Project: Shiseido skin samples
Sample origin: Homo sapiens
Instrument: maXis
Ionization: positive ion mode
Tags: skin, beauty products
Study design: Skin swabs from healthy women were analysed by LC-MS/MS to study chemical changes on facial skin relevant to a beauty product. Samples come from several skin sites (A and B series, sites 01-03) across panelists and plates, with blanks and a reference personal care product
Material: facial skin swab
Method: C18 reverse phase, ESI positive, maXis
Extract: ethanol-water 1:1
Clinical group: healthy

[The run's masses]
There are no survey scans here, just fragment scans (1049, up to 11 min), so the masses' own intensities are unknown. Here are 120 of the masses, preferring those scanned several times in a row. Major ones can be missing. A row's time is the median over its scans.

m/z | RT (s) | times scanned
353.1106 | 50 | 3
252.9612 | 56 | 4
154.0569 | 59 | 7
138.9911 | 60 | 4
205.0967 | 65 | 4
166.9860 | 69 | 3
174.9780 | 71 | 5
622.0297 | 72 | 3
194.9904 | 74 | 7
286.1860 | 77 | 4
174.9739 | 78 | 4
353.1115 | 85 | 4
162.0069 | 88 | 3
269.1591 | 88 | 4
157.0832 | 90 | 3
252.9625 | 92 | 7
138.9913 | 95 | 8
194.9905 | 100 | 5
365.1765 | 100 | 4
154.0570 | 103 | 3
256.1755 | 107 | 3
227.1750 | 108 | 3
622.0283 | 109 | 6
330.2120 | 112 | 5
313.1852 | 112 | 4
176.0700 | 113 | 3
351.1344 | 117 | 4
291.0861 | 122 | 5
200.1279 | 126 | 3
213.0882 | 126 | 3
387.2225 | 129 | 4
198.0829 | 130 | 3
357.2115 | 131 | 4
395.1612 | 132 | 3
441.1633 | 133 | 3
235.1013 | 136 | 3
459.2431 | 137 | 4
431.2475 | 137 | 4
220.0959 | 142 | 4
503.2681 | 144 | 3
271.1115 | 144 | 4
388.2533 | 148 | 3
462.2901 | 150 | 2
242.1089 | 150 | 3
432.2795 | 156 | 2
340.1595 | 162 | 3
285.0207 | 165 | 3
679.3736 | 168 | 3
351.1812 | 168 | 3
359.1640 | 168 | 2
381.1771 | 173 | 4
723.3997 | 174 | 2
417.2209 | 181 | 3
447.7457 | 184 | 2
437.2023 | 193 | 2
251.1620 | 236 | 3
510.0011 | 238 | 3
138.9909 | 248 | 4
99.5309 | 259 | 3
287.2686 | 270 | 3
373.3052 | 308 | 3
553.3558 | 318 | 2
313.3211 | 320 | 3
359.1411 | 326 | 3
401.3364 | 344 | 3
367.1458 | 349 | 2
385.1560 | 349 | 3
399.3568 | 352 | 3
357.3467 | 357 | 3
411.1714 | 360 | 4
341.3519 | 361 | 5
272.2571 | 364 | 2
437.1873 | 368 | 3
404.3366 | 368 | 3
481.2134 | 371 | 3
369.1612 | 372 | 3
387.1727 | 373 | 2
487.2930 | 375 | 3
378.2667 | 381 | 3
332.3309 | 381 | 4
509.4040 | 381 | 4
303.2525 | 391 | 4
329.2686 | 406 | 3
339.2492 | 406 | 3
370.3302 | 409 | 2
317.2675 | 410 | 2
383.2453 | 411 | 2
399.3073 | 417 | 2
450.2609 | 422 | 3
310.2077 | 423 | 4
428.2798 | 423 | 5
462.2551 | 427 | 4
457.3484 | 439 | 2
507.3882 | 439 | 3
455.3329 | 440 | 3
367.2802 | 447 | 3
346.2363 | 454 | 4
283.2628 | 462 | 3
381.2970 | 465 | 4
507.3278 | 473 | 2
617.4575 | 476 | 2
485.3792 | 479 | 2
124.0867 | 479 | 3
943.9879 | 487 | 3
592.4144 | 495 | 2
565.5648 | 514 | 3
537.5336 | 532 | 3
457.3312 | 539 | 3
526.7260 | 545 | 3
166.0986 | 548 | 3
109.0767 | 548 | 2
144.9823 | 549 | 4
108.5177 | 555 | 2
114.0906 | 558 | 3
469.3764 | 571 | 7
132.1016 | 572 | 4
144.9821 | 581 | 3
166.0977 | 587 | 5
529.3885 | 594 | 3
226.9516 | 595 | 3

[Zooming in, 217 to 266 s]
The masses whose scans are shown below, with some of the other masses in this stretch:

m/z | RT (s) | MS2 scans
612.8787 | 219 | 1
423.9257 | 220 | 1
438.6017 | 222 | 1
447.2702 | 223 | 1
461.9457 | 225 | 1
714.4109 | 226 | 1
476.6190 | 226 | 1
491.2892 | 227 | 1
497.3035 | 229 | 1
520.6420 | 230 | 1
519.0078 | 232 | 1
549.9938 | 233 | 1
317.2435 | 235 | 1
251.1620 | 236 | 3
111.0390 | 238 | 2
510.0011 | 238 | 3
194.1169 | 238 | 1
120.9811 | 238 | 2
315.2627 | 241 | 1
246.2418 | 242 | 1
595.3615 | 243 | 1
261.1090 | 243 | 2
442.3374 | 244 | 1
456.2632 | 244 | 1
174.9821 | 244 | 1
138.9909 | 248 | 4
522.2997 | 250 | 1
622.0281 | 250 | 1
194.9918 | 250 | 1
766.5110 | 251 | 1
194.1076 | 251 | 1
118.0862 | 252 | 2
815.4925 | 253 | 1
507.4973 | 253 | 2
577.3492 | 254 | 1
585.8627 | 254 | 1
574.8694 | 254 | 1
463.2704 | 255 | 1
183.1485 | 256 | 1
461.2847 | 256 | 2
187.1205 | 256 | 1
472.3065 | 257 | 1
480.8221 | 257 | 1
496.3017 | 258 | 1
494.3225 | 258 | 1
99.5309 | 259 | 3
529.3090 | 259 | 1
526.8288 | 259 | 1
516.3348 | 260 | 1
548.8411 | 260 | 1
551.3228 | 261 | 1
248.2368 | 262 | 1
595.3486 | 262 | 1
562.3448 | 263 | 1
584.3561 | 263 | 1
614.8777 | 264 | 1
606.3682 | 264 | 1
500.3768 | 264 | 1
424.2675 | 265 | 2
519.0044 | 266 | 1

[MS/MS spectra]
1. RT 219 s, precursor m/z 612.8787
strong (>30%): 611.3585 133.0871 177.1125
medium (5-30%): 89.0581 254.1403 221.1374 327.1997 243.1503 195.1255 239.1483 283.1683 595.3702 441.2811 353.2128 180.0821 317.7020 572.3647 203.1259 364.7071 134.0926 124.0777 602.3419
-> Low-mass fragments fit 124.0777 C7H10NO+, 89.0581 C4H9O2+.

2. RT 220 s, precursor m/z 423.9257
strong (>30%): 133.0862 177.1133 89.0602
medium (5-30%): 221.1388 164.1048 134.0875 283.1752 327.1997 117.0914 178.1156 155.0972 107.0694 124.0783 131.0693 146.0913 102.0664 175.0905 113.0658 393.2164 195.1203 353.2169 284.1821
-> Low-mass fragments fit 107.0694 C4H11O3+, 89.0602 C4H9O2+.

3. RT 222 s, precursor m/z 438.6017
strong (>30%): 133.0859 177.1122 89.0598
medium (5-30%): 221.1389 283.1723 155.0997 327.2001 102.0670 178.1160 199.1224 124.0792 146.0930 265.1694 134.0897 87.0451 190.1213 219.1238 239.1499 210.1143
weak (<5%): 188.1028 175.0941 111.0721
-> Low-mass fragments fit 89.0598 C4H9O2+, 87.0451 C4H7O2+.

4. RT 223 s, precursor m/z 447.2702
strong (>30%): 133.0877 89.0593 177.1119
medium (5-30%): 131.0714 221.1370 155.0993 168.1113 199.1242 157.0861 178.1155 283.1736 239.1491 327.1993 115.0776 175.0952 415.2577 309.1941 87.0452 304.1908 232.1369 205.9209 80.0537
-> Low-mass fragments fit 89.0593 C4H9O2+, 87.0452 C4H7O2+.

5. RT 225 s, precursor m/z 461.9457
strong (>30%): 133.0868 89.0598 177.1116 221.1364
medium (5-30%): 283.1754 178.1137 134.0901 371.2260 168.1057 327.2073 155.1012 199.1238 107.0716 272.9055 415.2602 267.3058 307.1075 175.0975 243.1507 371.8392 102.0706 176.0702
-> Low-mass fragments fit 89.0598 C4H9O2+.

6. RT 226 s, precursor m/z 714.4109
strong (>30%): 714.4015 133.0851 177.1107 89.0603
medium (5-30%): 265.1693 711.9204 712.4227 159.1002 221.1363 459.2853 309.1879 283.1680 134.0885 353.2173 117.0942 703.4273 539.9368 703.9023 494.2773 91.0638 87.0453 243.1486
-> Low-mass fragments fit 89.0603 C4H9O2+, 87.0453 C4H7O2+.

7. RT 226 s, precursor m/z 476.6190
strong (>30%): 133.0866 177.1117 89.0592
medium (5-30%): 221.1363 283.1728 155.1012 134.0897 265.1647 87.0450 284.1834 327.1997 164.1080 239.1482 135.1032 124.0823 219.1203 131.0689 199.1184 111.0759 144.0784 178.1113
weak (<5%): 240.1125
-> Low-mass fragments fit 89.0592 C4H9O2+, 87.0450 C4H7O2+.

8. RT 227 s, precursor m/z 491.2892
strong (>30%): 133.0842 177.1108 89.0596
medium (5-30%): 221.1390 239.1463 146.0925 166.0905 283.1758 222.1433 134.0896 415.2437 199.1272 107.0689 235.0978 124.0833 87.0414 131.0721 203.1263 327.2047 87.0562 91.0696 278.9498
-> Low-mass fragments fit 107.0689 C4H11O3+, 89.0596 C4H9O2+, 87.0562 C3H7N2O+.

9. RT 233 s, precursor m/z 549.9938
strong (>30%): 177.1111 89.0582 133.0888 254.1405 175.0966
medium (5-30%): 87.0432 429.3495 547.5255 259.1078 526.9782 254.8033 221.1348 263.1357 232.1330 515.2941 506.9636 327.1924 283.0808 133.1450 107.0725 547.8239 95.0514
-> Low-mass fragments fit 133.1450 C5H17N4+, 89.0582 C4H9O2+, 87.0432 C4H7O2+.

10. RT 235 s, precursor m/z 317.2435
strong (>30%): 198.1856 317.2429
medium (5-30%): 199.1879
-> Tentative composition C16H33N2O4+. A better scan would help confirm this.
Peak formulas, by exact mass: 198.1856 C12H24NO+ | 317.2429 C16H33N2O4+ precursor

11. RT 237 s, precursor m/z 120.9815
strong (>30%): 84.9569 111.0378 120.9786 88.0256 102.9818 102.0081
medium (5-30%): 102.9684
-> Reads as inorganic or metal-containing ion. A better scan would help confirm this.

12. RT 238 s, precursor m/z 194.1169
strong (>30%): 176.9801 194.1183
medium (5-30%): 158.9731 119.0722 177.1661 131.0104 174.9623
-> Tentative composition C11H16NO2+. A better scan would help confirm this. Some main peaks are unassigned, so the spectrum may be mixed.

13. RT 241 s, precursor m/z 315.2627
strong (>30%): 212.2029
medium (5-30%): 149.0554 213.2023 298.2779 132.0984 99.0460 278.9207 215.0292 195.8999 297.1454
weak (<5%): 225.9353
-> Composition C17H35N2O3+; not identified further. A better scan would help confirm this.
Possible structures for C17H34N2O3 [M+H]+ (probability): 2-[3-(decanoylamino)propyl-dimethylazaniumyl]acetate, CCCCCCCCCC(=O)NCCC[N+](C)(C)CC(=O)[O-]: 0.48 | none of these: 0.52
Peak formulas, by exact mass: 99.0460 C5H7O2+ | 212.2029 C13H26NO+

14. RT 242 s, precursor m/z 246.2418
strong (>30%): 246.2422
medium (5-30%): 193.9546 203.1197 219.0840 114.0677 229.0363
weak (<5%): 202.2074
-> Tentative composition C14H32NO2+. A better scan would help confirm this.

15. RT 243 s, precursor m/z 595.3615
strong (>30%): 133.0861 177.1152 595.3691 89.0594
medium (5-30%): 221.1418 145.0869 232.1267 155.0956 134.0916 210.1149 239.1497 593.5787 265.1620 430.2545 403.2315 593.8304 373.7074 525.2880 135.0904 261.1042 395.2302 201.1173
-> Low-mass fragments fit 89.0594 C4H9O2+.

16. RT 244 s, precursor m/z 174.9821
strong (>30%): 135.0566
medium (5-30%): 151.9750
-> Reads as inorganic or metal-containing ion. A better scan would help confirm this.

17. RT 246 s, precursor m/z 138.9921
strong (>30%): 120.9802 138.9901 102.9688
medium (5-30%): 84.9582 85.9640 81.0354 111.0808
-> Reads as calcium adduct ion (CaCH7O5+).

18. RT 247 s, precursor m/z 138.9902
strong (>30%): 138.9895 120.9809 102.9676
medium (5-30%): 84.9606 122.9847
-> Reads as calcium adduct ion (CaCH7O5+). A better scan would help confirm this.

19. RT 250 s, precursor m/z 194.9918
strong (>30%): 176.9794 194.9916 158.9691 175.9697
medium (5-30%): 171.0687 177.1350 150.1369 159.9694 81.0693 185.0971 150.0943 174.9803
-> Composition C6H4NaO6+; not identified further. A better scan would help confirm this.

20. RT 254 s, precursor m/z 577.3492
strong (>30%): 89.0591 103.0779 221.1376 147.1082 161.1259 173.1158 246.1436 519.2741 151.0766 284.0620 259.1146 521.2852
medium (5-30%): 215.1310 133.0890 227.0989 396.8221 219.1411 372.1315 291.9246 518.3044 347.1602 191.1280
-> Precursor loses C4H8 to 521.2852. Low-mass fragments fit 89.0591 C4H9O2+.

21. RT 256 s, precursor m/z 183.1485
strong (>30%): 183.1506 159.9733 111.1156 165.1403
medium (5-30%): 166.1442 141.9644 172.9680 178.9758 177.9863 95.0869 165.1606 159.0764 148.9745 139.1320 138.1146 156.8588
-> Tentative composition C10H19N2O+. A better scan would help confirm this.

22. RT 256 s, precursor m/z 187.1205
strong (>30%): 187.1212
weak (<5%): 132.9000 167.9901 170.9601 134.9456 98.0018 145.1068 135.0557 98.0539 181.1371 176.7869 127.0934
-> Composition C10H16N2Na+; not identified further. This ion alone may not settle the call.

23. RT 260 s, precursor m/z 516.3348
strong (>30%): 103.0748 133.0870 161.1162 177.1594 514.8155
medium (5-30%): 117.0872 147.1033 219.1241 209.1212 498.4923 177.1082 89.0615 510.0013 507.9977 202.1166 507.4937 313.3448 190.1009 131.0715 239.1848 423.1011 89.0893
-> Low-mass fragments fit 89.0615 C4H9O2+.

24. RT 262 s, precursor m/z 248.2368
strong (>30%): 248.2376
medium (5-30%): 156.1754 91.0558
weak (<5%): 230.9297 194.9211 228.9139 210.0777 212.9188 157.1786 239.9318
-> Tentative composition C17H30N+. A better scan would help confirm this.
Peak formulas, by exact mass: 91.0558 C7H7+ | 156.1754 C10H22N+ | 248.2376 C17H30N+ precursor

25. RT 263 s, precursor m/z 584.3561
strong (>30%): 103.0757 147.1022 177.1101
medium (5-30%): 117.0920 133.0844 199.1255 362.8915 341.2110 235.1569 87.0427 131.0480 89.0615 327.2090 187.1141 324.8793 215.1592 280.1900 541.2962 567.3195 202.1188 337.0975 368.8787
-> Low-mass fragments fit 89.0615 C4H9O2+, 87.0427 C4H7O2+.

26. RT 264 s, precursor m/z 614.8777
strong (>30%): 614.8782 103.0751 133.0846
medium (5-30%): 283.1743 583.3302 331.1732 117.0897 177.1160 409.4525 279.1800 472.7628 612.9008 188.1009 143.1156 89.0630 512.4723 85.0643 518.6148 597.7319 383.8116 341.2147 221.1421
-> No annotation.

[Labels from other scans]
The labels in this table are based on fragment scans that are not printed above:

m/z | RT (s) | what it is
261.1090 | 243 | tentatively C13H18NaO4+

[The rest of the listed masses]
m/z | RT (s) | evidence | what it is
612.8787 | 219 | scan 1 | no label
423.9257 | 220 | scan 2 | no label
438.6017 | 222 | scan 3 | no label
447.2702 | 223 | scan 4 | no label
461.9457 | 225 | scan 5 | no label
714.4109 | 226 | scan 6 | no label
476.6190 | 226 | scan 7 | no label
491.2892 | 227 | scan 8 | no label
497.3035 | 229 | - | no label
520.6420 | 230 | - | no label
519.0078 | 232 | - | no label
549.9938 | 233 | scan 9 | no label
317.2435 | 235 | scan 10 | tentatively C16H33N2O4+
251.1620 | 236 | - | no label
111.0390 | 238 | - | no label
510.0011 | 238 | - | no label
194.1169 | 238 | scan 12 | tentatively C11H16NO2+ (the spectrum may be mixed)
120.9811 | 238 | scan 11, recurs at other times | probably an inorganic or metal-containing ion (perhaps background, or a peak's tail)
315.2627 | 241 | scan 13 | probably C17H35N2O3+
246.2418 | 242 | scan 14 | tentatively C14H32NO2+
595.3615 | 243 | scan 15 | no label
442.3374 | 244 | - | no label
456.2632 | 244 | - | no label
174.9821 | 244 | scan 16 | probably an inorganic or metal-containing ion
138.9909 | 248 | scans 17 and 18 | probably a calcium adduct ion
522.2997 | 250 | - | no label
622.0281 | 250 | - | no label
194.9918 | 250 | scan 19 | probably C6H4NaO6+
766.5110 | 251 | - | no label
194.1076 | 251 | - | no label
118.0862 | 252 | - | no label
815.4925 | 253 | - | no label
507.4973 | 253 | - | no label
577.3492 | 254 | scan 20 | no label
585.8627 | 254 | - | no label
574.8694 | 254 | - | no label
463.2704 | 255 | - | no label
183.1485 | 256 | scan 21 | tentatively C10H19N2O+
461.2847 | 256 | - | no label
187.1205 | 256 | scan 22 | probably C10H16N2Na+
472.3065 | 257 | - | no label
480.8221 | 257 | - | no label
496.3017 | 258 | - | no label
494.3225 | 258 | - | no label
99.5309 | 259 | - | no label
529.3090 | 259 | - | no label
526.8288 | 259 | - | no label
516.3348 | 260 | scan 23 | no label
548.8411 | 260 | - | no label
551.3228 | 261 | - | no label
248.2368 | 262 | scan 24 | tentatively C17H30N+
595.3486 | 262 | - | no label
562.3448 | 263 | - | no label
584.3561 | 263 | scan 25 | no label
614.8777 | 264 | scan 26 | no label
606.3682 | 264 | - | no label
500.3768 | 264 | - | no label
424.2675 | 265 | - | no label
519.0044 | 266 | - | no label